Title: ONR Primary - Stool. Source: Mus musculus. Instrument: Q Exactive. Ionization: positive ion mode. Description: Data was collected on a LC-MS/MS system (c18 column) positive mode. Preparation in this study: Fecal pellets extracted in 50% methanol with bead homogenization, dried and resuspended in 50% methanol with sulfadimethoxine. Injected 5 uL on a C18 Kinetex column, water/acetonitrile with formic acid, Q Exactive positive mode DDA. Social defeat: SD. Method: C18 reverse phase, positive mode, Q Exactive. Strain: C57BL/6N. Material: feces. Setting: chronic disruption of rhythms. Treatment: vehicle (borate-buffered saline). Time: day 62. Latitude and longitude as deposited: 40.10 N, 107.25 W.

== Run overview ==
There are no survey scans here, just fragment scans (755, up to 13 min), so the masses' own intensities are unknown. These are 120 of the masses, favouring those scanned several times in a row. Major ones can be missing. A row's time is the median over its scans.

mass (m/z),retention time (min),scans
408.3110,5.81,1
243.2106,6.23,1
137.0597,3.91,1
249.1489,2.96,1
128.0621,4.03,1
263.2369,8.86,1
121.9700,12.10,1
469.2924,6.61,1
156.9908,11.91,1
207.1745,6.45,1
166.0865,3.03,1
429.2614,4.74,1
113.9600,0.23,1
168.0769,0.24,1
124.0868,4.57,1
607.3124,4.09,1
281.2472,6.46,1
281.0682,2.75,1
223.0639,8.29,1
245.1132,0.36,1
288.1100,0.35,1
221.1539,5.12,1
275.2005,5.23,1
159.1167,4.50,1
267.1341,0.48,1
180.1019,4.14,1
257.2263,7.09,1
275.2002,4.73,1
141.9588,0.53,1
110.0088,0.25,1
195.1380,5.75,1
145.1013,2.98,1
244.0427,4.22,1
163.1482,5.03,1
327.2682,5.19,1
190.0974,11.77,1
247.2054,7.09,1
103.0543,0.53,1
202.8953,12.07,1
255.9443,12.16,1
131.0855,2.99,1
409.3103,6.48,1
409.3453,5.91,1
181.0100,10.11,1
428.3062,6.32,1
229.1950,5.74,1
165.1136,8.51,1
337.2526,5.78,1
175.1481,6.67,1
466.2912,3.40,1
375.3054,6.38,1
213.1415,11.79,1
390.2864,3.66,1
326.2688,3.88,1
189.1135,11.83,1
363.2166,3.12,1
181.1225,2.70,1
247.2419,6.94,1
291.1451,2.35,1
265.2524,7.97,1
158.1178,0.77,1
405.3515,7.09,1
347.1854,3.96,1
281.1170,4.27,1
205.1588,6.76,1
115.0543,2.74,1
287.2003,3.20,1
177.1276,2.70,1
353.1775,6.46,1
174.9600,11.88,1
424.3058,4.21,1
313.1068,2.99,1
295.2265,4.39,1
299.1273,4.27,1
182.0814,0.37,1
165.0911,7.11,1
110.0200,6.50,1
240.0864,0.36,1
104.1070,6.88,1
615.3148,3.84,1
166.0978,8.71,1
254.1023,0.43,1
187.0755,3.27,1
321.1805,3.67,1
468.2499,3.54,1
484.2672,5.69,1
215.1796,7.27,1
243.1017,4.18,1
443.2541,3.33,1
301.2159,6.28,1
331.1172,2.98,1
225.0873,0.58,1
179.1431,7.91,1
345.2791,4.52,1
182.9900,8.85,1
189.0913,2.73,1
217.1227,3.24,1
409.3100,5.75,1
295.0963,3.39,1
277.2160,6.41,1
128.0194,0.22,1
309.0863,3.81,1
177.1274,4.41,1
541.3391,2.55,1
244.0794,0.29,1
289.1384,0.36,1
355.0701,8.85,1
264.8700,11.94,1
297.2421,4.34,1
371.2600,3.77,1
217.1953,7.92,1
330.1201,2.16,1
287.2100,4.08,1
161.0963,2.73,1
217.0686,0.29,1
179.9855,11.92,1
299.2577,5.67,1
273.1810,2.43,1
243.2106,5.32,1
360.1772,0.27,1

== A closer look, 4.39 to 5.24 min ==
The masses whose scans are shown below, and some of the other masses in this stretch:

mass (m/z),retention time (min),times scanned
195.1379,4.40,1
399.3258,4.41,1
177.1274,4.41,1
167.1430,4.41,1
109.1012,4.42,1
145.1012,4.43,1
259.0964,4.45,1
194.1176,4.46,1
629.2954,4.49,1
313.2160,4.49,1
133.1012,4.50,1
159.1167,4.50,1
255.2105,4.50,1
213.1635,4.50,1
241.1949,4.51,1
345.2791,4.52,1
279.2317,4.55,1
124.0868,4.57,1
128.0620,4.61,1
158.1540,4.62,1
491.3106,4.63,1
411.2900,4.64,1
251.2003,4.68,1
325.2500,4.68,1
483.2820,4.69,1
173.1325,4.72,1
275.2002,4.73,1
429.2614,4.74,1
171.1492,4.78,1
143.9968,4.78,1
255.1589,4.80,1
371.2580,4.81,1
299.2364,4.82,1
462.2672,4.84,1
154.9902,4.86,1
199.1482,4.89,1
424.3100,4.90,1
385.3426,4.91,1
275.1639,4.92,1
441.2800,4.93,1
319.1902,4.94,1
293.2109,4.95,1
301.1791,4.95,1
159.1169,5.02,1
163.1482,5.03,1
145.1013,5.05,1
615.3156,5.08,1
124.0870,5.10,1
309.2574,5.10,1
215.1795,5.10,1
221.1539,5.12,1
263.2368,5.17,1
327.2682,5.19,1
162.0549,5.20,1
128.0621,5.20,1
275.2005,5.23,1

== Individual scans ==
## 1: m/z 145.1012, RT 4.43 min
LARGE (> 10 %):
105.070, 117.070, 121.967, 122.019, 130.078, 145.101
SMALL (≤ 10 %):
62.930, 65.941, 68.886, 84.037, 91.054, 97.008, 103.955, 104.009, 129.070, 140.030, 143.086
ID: The ion is C11H13+. This scan alone may not settle the call.

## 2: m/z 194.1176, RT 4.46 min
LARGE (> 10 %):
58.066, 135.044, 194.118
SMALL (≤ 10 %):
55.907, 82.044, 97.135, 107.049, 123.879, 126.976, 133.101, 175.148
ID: Tentatively (4-carboxyphenyl)methyl-trimethylazanium, C[N+](C)(C)Cc1ccc(C(=O)O)cc1 (C11H16NO2, [M]+). Confidence 0.57.
Chance of each structure for C11H16NO2 [M]+:
(4-carboxyphenyl)methyl-trimethylazanium, C[N+](C)(C)Cc1ccc(C(=O)O)cc1 57%
(3-carboxyphenyl)methyl-trimethylazanium, C[N+](C)(C)Cc1cccc(C(=O)O)c1 6%
other 37%
Peaks:
m/z 58.066 C3H8N+
m/z 135.044 C8H7O2+
m/z 194.118 C11H16NO2+ (precursor)

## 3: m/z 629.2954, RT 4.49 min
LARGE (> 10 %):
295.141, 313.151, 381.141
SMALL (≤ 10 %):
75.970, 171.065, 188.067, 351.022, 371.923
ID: Likely formula C33H42N4O7 ([M+Na]+, ion C33H42N4NaO7+). Confidence 0.80. Class: Tetrapyrroles and derivatives.
Peaks:
m/z 171.065 C8H11O4+
m/z 188.067 C6H10N3O4+
m/z 295.141 C13H19N4O4+
m/z 351.022 C15H8N2NaO7+

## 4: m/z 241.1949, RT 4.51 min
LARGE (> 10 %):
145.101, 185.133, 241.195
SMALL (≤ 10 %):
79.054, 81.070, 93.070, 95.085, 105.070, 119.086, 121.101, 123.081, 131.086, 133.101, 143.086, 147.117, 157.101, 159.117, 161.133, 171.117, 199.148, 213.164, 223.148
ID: Likely formula C18H28O2 ([M+H-2H2O]+, ion C18H25+). Confidence 0.81.
Chance of each structure:
19 norandrosterone, CC12CCC3C4CCC(O)CC4CCC3C1CCC2=O as [M+H-2H2O]+ 26%
CC1=C2CCC3C4=C(CCC3C2CC1)CC(O)CC4 as [M+H-H2O]+ 8%
CC12CCC3C4=C(CCCC4)CCC3C1CCC2=O as [M+H-H2O]+ 3%
other 63%
Peaks:
m/z 79.054 C6H7+
m/z 81.070 C6H9+
m/z 93.070 C7H9+
m/z 95.085 C7H11+
m/z 105.070 C8H9+
m/z 119.086 C9H11+
m/z 121.101 C9H13+
m/z 131.086 C10H11+
m/z 133.101 C10H13+
m/z 143.086 C11H11+
m/z 145.101 C11H13+
m/z 147.117 C11H15+
m/z 157.101 C12H13+
m/z 159.117 C12H15+
m/z 161.133 C12H17+
m/z 171.117 C13H15+
m/z 185.133 C14H17+
m/z 199.148 C15H19+
m/z 213.164 C16H21+
m/z 241.195 C18H25+ (precursor)

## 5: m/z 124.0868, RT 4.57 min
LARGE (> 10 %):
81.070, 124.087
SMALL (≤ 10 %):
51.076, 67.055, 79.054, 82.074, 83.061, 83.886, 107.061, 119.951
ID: The ion is C6H10N3+.

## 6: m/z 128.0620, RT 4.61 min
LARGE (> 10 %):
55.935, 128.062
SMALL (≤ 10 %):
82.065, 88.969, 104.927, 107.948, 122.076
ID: Reads as inorganic or metal-containing ion. This scan alone may not settle the call. Confidence 0.78.

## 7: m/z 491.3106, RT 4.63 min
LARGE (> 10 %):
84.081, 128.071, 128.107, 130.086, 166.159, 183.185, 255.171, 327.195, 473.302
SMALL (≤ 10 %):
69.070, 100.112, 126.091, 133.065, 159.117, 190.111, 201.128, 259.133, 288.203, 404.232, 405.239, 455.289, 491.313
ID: Best ion formula, uncertain: C27H43N2O6+. Confidence 0.77.
Peaks:
m/z 69.070 C5H9+
m/z 84.081 C5H10N+
m/z 100.112 C6H14N+
m/z 126.091 C7H12NO+
m/z 128.071 C6H10NO2+
m/z 128.107 C7H14NO+
m/z 130.086 C6H12NO2+
m/z 133.065 C9H9O+
m/z 159.117 C12H15+
m/z 166.159 C11H20N+
m/z 183.185 C11H23N2+
m/z 201.128 C14H17O+
m/z 255.171 C13H23N2O3+
m/z 259.133 C16H19O3+
m/z 327.195 C21H27O3+
m/z 405.239 C22H33N2O5+
m/z 473.302 C27H41N2O5+
m/z 491.313 C27H43N2O6+ (precursor)

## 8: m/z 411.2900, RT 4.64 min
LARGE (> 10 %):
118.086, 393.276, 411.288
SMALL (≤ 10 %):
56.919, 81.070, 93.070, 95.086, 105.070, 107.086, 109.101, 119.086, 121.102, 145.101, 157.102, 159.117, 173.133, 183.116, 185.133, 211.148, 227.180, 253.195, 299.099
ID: Best ion formula, uncertain: C27H39O3+. Some main peaks are unassigned, so the spectrum may be mixed.

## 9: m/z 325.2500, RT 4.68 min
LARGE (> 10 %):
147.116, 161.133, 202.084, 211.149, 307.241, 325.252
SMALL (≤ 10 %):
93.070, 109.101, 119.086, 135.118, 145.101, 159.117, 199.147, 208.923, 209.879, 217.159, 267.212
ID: Best ion formula, uncertain: C23H33O+. Confidence 0.70.
Peaks:
m/z 93.070 C7H9+
m/z 109.101 C8H13+
m/z 119.086 C9H11+
m/z 135.118 C10H15+
m/z 145.101 C11H13+
m/z 147.116 C11H15+
m/z 159.117 C12H15+
m/z 161.133 C12H17+
m/z 199.147 C15H19+
m/z 211.149 C16H19+
m/z 217.159 C15H21O+
m/z 307.241 C23H31+
m/z 325.252 C23H33O+ (precursor)

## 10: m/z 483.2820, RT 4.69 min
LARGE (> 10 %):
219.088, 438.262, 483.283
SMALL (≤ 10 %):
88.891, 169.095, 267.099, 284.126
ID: Likely formula C26H40N2O5 ([M+Na]+, ion C26H40N2NaO5+). This ion alone may not settle the call. Confidence 0.71.
Peaks:
m/z 169.095 C6H14N2NaO2+
m/z 267.099 C15H16NaO3+
m/z 284.126 C15H19NNaO3+
m/z 438.262 C25H37NNaO4+
m/z 483.283 C26H40N2NaO5+ (precursor)

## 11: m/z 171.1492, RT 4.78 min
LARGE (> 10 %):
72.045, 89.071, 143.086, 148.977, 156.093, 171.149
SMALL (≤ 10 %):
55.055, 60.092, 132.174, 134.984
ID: Tentatively 3-Cyclohexyl-1,1-dimethylurea, CN(C)C(=O)NC1CCCCC1 (C9H18N2O, [M+H]+). Confidence 0.54.
Chance of each structure for C9H18N2O [M+H]+:
3-Cyclohexyl-1,1-dimethylurea, CN(C)C(=O)NC1CCCCC1 54%
other 46%
Peaks:
m/z 55.055 C4H7+
m/z 72.045 C3H6NO+
m/z 89.071 C3H9N2O+
m/z 171.149 C9H19N2O+ (precursor)

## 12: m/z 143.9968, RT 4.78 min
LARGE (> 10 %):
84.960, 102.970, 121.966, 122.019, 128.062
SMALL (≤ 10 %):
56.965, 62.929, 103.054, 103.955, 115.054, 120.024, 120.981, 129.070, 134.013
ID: Reads as inorganic or metal-containing ion. Confidence 0.80.

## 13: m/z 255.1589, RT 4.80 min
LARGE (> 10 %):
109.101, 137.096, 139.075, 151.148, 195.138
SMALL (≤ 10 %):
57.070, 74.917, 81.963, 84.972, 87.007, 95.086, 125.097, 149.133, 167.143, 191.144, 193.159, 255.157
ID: Likely formula C14H22O4 ([M+H]+, ion C14H23O4+). Confidence 0.90.
Peaks:
m/z 57.070 C4H9+
m/z 95.086 C7H11+
m/z 109.101 C8H13+
m/z 137.096 C9H13O+
m/z 139.075 C8H11O2+
m/z 149.133 C11H17+
m/z 151.148 C11H19+
m/z 167.143 C11H19O+
m/z 191.144 C13H19O+
m/z 195.138 C12H19O2+
m/z 255.157 C14H23O4+ (precursor)

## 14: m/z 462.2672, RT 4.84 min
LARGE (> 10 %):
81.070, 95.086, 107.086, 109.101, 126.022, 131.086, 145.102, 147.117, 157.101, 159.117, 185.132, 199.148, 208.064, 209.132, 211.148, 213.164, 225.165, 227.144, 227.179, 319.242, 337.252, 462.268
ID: Best ion formula, uncertain: C26H40NO4S+. Confidence 0.64.
Peaks:
m/z 81.070 C6H9+
m/z 95.086 C7H11+
m/z 107.086 C8H11+
m/z 109.101 C8H13+
m/z 126.022 C2H8NO3S+
m/z 131.086 C10H11+
m/z 145.102 C11H13+
m/z 147.117 C11H15+
m/z 157.101 C12H13+
m/z 159.117 C12H15+
m/z 185.132 C14H17+
m/z 199.148 C15H19+
m/z 208.064 C7H14NO4S+
m/z 209.132 C16H17+
m/z 211.148 C16H19+
m/z 213.164 C16H21+
m/z 225.165 C17H21+
m/z 227.144 C16H19O+
m/z 227.179 C17H23+
m/z 319.242 C24H31+
m/z 337.252 C24H33O+
m/z 462.268 C26H40NO4S+ (precursor)

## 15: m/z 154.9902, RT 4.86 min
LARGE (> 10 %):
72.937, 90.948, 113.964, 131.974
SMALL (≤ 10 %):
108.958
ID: Reads as inorganic or metal-containing ion. Confidence 0.80.

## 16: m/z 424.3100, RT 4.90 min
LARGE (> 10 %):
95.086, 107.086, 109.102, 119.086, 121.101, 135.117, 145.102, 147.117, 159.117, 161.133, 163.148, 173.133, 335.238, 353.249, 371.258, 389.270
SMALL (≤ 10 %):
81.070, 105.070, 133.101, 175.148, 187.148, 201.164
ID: Fragments with one fitting formula: 173.133 C13H17+, 163.148 C12H19+, 161.133 C12H17+, 159.117 C12H15+, 147.117 C11H15+, 145.102 C11H13+, 135.117 C10H15+, 133.101 C10H13+, 121.101 C9H13+, 119.086 C9H11+, 109.102 C8H13+, 107.086 C8H11+, 105.070 C8H9+, 95.086 C7H11+, 81.070 C6H9+.

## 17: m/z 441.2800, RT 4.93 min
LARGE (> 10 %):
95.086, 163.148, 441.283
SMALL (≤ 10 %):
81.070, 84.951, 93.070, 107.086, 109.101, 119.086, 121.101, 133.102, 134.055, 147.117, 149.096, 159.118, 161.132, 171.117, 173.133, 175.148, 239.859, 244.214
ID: Fragments with one fitting formula: 173.133 C13H17+, 171.117 C13H15+, 163.148 C12H19+, 161.132 C12H17+, 149.096 C10H13O+, 147.117 C11H15+, 133.102 C10H13+, 121.101 C9H13+, 119.086 C9H11+, 109.101 C8H13+, 107.086 C8H11+, 95.086 C7H11+, 93.070 C7H9+, 81.070 C6H9+. Ranked ion formulas (unconfirmed): C31H37O2+ 0.15.

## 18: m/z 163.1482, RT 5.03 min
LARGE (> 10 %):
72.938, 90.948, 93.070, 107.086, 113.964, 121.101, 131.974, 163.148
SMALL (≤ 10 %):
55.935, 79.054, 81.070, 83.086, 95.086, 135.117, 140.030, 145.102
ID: The ion is C12H19+. This scan alone may not settle the call. Some main peaks are unassigned, so the spectrum may be mixed.

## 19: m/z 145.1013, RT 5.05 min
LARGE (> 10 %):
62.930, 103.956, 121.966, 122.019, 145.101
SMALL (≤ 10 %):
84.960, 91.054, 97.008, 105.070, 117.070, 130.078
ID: The ion is C11H13+. This scan alone may not settle the call. Some main peaks are unassigned, so the spectrum may be mixed.

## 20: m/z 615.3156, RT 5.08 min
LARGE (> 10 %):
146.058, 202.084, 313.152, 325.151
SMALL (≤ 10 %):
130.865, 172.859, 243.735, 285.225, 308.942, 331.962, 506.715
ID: Likely Urobilinogen, CCC1=C(C)C(Cc2[nH]c(Cc3[nH]c(CC4NC(=O)C(C)=C4CC)c(C)c3CCC(=O)O)c(CCC(=O)O)c2C)NC1=O (C33H44N4O6, [M+Na]+). Confidence 0.73. Class: Tetrapyrroles and derivatives.
Chance of each structure for C33H44N4O6 [M+Na]+:
Urobilinogen, CCC1=C(C)C(Cc2[nH]c(Cc3[nH]c(CC4NC(=O)C(C)=C4CC)c(C)c3CCC(=O)O)c(CCC(=O)O)c2C)NC1=O 73%
CCC1=C(C)C(Cc2[nH]c(Cc3[nH]c(CC4NC(=O)C(CC)=C4C)c(C)c3CCC(=O)O)c(CCC(=O)O)c2C)NC1=O 8%
other 19%
Peaks:
m/z 146.058 C7H9NNaO+
m/z 202.084 C10H13NNaO2+
m/z 325.151 C14H21N4O5+

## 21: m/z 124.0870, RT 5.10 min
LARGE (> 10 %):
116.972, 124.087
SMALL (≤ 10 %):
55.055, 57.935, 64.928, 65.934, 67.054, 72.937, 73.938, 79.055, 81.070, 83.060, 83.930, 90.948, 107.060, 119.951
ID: The ion is C6H10N3+.

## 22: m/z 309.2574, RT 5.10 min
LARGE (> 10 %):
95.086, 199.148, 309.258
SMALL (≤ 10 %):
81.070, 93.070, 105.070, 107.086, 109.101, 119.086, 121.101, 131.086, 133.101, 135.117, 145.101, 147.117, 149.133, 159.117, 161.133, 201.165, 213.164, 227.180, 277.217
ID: Best ion formula, uncertain: C23H33+. This scan alone may not settle the call. Confidence 0.75.
Peaks:
m/z 81.070 C6H9+
m/z 93.070 C7H9+
m/z 95.086 C7H11+
m/z 105.070 C8H9+
m/z 107.086 C8H11+
m/z 109.101 C8H13+
m/z 119.086 C9H11+
m/z 121.101 C9H13+
m/z 131.086 C10H11+
m/z 133.101 C10H13+
m/z 135.117 C10H15+
m/z 145.101 C11H13+
m/z 147.117 C11H15+
m/z 149.133 C11H17+
m/z 159.117 C12H15+
m/z 161.133 C12H17+
m/z 199.148 C15H19+
m/z 201.165 C15H21+
m/z 213.164 C16H21+
m/z 227.180 C17H23+
m/z 309.258 C23H33+ (precursor)

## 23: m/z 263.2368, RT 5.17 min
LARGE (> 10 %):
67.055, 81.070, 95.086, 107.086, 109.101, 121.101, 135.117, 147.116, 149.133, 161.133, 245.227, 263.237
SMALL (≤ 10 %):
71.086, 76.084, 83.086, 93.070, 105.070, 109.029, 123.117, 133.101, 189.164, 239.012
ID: The ion is C18H31O+. Confidence 1.00. Class: Fatty Acyls.
Peaks:
m/z 67.055 C5H7+
m/z 71.086 C5H11+
m/z 81.070 C6H9+
m/z 83.086 C6H11+
m/z 93.070 C7H9+
m/z 95.086 C7H11+
m/z 105.070 C8H9+
m/z 107.086 C8H11+
m/z 109.101 C8H13+
m/z 121.101 C9H13+
m/z 123.117 C9H15+
m/z 133.101 C10H13+
m/z 135.117 C10H15+
m/z 147.116 C11H15+
m/z 149.133 C11H17+
m/z 161.133 C12H17+
m/z 189.164 C14H21+
m/z 245.227 C18H29+
m/z 263.237 C18H31O+ (precursor)

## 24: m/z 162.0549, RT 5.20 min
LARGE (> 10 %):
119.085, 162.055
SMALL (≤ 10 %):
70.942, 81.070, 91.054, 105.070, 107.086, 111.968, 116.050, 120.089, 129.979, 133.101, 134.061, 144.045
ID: Likely formula C9H7NO2 ([M+H]+, ion C9H8NO2+).

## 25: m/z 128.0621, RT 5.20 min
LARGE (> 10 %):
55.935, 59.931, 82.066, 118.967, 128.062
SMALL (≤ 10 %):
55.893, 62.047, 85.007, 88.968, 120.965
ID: Reads as inorganic or metal-containing ion. Confidence 0.80.

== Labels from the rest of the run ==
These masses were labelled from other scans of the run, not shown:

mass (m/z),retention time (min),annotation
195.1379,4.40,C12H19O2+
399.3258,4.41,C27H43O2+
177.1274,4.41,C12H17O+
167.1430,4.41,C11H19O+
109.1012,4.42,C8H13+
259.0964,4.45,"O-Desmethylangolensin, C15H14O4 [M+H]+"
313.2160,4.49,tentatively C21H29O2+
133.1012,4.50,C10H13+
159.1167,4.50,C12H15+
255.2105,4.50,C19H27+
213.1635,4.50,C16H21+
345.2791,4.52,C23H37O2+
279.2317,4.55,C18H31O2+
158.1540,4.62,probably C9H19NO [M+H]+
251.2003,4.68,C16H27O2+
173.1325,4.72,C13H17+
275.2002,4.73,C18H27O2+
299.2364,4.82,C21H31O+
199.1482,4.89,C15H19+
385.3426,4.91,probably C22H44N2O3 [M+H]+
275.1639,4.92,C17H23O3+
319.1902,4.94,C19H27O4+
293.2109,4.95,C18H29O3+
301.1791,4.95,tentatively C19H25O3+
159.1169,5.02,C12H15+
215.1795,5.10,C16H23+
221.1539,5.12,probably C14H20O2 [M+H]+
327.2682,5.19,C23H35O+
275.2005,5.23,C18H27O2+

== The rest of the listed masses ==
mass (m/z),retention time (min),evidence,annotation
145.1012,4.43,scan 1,probably C11H13+
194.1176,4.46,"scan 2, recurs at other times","tentatively (4-carboxyphenyl)methyl-trimethylazanium, C11H16NO2 [M]+, usually a lab contaminant (perhaps background, or a peak's tail)"
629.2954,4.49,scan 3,probably C33H42N4O7 [M+Na]+
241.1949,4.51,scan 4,probably C18H28O2 [M+H-2H2O]+
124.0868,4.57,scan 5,probably C6H10N3+
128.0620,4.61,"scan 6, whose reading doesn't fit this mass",unassigned
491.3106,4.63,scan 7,tentatively C27H43N2O6+
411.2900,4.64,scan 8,tentatively C27H39O3+ (the spectrum may be mixed)
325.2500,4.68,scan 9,tentatively C23H33O+
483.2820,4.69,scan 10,probably C26H40N2O5 [M+Na]+
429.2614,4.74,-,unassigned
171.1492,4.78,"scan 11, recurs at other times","tentatively 3-Cyclohexyl-1,1-dimethylurea, C9H18N2O [M+H]+ (perhaps background, or a peak's tail)"
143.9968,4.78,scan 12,probably an inorganic or metal-containing ion
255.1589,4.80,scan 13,probably C14H22O4 [M+H]+
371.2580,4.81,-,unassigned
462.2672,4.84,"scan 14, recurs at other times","tentatively C26H40NO4S+ (perhaps background, or a peak's tail)"
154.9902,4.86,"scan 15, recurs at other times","probably an inorganic or metal-containing ion (perhaps background, or a peak's tail)"
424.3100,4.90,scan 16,unassigned
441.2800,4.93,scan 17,unassigned
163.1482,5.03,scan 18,probably C12H19+ (the spectrum may be mixed)
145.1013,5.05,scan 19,probably C11H13+ (the spectrum may be mixed)
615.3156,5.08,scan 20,"likely Urobilinogen, C33H44N4O6 [M+Na]+"
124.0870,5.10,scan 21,probably C6H10N3+
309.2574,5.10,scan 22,tentatively C23H33+
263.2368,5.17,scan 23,C18H31O+
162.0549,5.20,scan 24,probably C9H7NO2 [M+H]+
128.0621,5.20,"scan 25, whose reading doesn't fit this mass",unassigned